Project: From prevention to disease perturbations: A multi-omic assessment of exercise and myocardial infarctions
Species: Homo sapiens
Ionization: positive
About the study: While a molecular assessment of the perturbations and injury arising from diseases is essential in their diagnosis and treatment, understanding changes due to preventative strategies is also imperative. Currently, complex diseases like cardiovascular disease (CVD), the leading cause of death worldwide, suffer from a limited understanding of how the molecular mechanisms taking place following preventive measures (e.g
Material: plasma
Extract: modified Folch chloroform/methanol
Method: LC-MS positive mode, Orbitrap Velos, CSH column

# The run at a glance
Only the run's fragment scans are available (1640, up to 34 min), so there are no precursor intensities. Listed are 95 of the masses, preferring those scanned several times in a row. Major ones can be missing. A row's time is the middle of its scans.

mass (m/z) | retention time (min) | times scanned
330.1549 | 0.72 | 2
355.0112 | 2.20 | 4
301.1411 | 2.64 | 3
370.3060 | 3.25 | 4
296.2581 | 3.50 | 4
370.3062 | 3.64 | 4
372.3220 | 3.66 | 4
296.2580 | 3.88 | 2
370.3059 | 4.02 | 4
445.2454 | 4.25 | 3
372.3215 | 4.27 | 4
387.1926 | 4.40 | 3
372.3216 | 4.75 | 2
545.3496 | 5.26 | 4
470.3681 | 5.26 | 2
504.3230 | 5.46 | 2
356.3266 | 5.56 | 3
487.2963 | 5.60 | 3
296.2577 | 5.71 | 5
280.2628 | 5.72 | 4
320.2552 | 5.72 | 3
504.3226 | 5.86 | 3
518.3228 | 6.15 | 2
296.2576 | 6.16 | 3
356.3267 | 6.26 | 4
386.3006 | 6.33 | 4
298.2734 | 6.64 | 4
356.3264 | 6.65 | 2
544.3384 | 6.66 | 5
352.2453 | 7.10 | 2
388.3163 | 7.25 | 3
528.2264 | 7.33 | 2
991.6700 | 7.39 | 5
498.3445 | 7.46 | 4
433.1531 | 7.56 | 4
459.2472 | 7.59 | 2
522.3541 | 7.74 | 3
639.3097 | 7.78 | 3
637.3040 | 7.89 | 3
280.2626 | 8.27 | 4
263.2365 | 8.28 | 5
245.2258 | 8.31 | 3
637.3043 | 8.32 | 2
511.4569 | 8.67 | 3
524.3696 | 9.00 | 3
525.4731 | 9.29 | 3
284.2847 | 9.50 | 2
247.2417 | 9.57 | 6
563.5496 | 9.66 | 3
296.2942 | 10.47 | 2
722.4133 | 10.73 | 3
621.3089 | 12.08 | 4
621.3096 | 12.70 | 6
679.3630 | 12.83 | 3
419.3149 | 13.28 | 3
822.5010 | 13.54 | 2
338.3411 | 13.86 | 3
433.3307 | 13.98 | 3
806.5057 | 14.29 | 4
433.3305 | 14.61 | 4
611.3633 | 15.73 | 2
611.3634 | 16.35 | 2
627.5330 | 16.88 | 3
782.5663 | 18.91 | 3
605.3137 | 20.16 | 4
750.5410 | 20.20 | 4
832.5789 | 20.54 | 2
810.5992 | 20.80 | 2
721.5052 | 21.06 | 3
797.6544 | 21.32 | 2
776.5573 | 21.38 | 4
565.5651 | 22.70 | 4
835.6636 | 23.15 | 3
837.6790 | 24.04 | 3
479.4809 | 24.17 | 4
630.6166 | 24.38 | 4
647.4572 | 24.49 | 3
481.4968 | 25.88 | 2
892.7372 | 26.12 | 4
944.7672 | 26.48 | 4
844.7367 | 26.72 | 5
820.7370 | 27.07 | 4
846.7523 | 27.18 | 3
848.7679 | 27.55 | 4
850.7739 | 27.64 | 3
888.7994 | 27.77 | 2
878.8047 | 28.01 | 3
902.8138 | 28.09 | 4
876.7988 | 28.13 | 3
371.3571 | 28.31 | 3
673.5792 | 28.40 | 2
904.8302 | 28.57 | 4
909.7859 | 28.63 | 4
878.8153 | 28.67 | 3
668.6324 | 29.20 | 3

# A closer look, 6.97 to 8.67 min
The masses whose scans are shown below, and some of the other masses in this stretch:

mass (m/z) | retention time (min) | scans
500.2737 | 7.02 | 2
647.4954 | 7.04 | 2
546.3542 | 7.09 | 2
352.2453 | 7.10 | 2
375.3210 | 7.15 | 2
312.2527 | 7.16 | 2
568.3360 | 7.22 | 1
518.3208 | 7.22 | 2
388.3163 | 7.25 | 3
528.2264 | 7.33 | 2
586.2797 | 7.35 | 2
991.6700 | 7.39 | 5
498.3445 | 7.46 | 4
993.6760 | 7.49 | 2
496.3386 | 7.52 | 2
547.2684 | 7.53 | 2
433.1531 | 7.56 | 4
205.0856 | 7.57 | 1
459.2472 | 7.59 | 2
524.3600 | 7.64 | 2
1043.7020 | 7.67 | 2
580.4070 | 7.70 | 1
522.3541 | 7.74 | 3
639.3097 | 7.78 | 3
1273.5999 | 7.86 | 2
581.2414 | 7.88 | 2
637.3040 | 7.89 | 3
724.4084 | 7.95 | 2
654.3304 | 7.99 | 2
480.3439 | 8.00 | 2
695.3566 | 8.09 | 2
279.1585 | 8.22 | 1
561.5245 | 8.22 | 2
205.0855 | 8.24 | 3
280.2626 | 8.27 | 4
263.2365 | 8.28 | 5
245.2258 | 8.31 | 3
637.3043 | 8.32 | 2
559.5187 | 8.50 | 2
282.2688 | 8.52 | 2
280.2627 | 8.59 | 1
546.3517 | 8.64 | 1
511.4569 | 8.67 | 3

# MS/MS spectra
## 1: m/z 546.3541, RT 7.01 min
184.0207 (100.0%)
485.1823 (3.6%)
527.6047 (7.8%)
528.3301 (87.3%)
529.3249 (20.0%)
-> Tentative composition C28H53NO7P+. A better scan would help confirm this. Much of the strong signal is not assigned to this ion.

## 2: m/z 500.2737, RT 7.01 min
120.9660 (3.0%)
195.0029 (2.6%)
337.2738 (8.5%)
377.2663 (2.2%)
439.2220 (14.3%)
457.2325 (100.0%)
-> Tentatively the lipid LPE 18:2 (C23H44NO7P, [M+Na]+). (p = 0.53).
Annotated peaks: m/z 337.2738 C21H37O3+; m/z 439.2220 C21H37NaO6P+ (loss of C2H7NO); m/z 457.2325 C21H39NaO7P+ (loss of C2H5N)

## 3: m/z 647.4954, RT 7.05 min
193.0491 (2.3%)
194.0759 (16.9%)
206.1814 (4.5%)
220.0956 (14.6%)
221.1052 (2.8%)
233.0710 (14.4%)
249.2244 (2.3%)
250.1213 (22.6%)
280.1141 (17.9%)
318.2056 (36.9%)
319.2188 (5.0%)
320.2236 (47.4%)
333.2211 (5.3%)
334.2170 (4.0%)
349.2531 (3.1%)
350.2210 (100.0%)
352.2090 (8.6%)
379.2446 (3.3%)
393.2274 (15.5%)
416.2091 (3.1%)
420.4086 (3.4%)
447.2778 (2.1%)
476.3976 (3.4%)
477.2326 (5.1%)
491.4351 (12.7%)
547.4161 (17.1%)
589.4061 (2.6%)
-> Ion C36H68N2NaO6+, likely [M+Na]+ of C36H68N2O6; structure open. A better scan would help confirm this. (p = 0.71).
Annotated peaks: m/z 318.2056 C19H28NO3+; m/z 320.2236 C22H28N2+•; m/z 333.2211 C24H29O+; m/z 352.2090 C17H31NNaO5+; m/z 491.4351 C34H55N2+

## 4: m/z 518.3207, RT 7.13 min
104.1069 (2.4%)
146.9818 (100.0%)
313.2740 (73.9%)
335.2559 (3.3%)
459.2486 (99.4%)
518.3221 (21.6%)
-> Tentatively the lipid LPC 16:0 (C24H50NO7P, [M+Na]+). (p = 0.64).
Annotated peaks: m/z 146.9818 C2H5NaO4P+; m/z 313.2740 C19H37O3+; m/z 459.2486 C21H41NaO7P+ (loss of C3H9N); m/z 518.3221 C24H50NNaO7P+ precursor

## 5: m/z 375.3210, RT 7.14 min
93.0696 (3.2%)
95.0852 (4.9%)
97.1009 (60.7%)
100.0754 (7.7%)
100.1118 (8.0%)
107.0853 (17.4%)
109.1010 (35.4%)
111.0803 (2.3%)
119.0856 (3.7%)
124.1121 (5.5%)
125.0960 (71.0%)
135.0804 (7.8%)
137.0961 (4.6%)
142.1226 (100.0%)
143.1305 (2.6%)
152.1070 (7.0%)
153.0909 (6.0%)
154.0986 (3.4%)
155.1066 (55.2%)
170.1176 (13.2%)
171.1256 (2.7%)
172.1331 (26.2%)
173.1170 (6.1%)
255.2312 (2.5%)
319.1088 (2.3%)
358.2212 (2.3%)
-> Tentative formulas, best first: C20H43N2O4+, score 0.68. If C20H43N2O4+: fragments: 173.1170 C9H17O3+, 172.1331 C9H18NO2+, 170.1176 C9H16NO2+, 155.1066 C9H15O2+, 153.0909 C9H13O2+, 152.1070 C9H14NO+, 142.1226 C8H16NO+, 137.0961 C9H13O+, 135.0804 C9H11O+, 125.0960 C8H13O+, 124.1121 C8H14N+, 109.1010 C8H13+, 107.0853 C8H11+, 100.1118 C6H14N+, 100.0754 C5H10NO+, 97.1009 C7H13+, 95.0852 C7H11+.

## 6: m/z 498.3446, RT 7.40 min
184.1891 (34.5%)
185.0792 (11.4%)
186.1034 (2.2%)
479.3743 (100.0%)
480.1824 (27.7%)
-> Tentative composition C24H51NO7P+. What was isolated is the M+2 isotope of that ion.

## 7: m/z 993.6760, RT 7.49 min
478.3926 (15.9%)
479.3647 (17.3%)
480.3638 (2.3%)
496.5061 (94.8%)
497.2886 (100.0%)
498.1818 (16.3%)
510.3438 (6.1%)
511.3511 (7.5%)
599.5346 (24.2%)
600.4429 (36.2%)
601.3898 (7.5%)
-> Tentative composition C48H101N2O14P2+. What was isolated is the M+2 isotope of that ion. (p = 0.84)

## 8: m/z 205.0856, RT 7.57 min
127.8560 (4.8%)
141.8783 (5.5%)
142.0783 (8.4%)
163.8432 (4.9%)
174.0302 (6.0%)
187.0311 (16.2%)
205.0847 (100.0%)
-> Tentative composition C12H13O3+. A better scan would help confirm this.

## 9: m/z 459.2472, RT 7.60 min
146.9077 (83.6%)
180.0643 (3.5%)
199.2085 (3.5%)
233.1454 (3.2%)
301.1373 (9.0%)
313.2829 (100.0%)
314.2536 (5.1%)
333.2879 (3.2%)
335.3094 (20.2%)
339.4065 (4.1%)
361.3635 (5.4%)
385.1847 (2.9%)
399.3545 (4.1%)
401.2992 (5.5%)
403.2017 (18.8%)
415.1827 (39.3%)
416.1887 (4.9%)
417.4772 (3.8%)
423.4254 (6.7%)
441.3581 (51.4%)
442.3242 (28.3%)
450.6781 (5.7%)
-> Tentative composition C21H41NaO7P+. A better scan would help confirm this.

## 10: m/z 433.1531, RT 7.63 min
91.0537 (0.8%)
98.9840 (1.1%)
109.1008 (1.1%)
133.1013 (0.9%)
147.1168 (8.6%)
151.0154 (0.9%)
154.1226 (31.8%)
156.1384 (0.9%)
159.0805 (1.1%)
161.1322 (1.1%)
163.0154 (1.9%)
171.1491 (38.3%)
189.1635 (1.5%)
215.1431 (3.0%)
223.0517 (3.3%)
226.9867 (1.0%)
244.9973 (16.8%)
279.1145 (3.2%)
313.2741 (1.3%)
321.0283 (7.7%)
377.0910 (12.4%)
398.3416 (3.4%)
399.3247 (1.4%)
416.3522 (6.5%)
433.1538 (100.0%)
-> Mass differences fit C4H8 to 377.0910. Small ions: 171.1491 C9H19N2O+, 154.1226 C9H16NO+, 147.1168 C11H15+.

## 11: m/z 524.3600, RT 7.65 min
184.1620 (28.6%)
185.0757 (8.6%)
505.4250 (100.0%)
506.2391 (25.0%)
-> Tentative composition C26H53NO7P+. What was isolated is the M+2 isotope of that ion.

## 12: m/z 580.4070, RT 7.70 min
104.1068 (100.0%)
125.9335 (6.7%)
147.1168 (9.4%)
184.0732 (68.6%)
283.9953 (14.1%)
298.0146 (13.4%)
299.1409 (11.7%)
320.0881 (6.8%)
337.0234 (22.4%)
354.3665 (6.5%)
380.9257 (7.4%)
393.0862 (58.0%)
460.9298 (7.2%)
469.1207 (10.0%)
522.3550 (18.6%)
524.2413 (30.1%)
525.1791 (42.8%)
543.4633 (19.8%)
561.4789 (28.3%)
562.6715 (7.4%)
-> Tentative composition C28H59N3O7P+. A better scan would help confirm this.

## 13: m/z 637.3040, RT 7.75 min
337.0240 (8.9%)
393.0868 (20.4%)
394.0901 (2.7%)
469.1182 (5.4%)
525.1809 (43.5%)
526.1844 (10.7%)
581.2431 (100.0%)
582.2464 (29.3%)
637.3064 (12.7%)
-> Tentative composition C33H51O8P2+. (p = 0.58).
Structure candidates for C33H50O8P2 [M+H]+, most likely first: 47% CC(C)(C)c1ccc(OP2(=O)OCC3(CO2)COP(=O)(Oc2ccc(C(C)(C)C)cc2C(C)(C)C)OC3)c(C(C)(C)C)c1; 53% none of these
Annotated peaks: m/z 337.0240 C11H15O8P2+; m/z 393.0868 C15H23O8P2+; m/z 469.1182 C21H27O8P2+; m/z 525.1809 C25H35O8P2+; m/z 581.2431 C29H43O8P2+ (loss of C4H8); m/z 637.3064 C33H51O8P2+ precursor

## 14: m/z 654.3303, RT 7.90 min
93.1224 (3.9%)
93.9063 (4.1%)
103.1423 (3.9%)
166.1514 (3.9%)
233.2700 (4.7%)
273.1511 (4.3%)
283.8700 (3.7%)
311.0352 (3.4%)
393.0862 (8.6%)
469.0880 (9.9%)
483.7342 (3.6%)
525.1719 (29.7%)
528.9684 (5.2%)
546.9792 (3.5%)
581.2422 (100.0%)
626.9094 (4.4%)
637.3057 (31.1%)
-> Tentative composition C33H54NO8P2+. The call may need more than this one scan. (p = 0.67).
Structure candidates for C33H50O8P2 [M+NH4]+, most likely first: 34% CC(C)(C)c1ccc(OP2(=O)OCC3(CO2)COP(=O)(Oc2ccc(C(C)(C)C)cc2C(C)(C)C)OC3)c(C(C)(C)C)c1; 66% none of these
Annotated peaks: m/z 393.0862 C15H23O8P2+; m/z 581.2422 C29H43O8P2+ (loss of C4H11N); m/z 637.3057 C33H51O8P2+ (loss of NH3)

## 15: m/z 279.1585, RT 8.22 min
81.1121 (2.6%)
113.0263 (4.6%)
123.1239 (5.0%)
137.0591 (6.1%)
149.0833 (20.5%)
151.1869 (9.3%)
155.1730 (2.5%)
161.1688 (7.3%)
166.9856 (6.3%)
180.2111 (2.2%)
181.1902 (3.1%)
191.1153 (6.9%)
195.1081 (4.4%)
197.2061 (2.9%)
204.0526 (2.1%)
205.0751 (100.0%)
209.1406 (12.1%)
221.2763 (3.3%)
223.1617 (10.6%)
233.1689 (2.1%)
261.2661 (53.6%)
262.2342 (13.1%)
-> Tentative composition C16H23O4+. A better scan would help confirm this. Much of the strong signal is not assigned to this ion.

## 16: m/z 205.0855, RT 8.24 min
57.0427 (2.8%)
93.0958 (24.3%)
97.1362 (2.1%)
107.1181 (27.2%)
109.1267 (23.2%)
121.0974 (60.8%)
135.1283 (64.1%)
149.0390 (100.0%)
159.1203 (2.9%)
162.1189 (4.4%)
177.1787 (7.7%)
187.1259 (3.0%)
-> Tentative composition C12H13O3+. Much of the strong signal is not assigned to this ion.

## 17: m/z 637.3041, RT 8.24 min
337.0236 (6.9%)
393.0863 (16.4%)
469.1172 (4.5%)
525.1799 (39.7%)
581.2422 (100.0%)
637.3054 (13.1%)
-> Mass differences fit C4H8 to 581.2422. Tentative formulas, best first: C29H49O15+, score 0.55; C27H50NaO15+, score 0.29. Top candidate: [M+H]+ of C29H48O15. If C29H49O15+: fragments: 581.2422 C25H41O15+, 525.1799 C21H33O15+, 469.1172 C17H25O15+, 393.0863 C11H21O15+.

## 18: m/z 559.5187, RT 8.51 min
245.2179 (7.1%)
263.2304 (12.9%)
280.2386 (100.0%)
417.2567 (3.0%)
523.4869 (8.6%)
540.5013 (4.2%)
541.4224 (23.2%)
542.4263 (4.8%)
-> Tentatively the lipid FA 18:2 amide (C18H33NO, [2M+H]+). This ion alone may not settle the call. (p = 0.55)

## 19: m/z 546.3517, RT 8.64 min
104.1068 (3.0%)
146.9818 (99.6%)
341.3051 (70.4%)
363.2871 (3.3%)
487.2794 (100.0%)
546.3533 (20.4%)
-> Likely the lipid LPC 18:0 (C26H54NO7P, [M+Na]+). (p = 0.74).
Annotated peaks: m/z 146.9818 C2H5NaO4P+; m/z 341.3051 C21H41O3+; m/z 487.2794 C23H45NaO7P+ (loss of C3H9N); m/z 546.3533 C26H54NNaO7P+ precursor

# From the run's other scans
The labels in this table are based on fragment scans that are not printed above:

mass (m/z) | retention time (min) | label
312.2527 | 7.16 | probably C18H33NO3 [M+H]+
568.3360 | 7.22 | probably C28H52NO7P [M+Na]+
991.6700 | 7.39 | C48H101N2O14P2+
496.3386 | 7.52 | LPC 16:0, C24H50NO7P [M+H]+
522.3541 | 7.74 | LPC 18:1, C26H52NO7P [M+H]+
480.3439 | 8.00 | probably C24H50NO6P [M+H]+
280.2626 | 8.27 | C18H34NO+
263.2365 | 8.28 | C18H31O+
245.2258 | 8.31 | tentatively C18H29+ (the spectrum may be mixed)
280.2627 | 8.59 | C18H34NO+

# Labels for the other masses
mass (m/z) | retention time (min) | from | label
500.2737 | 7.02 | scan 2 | tentatively LPE 18:2, C23H44NO7P [M+Na]+
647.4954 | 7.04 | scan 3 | probably C36H68N2O6 [M+Na]+
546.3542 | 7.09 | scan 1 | tentatively C28H53NO7P+ (the spectrum may be mixed)
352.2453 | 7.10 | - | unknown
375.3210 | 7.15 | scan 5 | unknown
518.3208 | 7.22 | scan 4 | tentatively LPC 16:0, C24H50NO7P [M+Na]+
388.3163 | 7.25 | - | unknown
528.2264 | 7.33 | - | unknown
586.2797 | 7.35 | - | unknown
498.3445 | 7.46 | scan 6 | perhaps an isotope peak of C24H51NO7P+
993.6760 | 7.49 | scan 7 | perhaps an isotope peak of C48H101N2O14P2+
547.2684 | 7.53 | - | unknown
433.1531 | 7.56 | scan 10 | unknown
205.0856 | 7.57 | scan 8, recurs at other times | tentatively C12H13O3+ (perhaps background, or a peak's tail)
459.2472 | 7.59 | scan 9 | tentatively C21H41NaO7P+
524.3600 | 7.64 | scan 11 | perhaps an isotope peak of C26H53NO7P+
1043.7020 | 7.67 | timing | probably [2M+H]+ of the molecule that gives 522.3541 (LPC 18:1)
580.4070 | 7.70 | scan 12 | tentatively C28H59N3O7P+
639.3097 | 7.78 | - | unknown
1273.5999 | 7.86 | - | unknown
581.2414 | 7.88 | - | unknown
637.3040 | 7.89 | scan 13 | tentatively C33H51O8P2+
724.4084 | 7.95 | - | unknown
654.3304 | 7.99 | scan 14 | tentatively C33H54NO8P2+
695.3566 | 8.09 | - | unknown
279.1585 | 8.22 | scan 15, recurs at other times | tentatively C16H23O4+ (the spectrum may be mixed) (perhaps background, or a peak's tail)
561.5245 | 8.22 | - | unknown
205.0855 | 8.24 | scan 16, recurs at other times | tentatively C12H13O3+ (the spectrum may be mixed) (perhaps background, or a peak's tail)
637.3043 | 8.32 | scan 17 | unknown
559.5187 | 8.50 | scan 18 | tentatively FA 18:2 amide, C18H33NO [2M+H]+
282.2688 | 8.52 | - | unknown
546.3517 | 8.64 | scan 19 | likely LPC 18:0, C26H54NO7P [M+Na]+
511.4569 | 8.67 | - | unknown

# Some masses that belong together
- At 7.74 min, 2 masses probably come from one molecule, LPC 18:1 (C26H52NO7P): 522.3541 [M+H]+ and 1043.7020 [2M+H]+.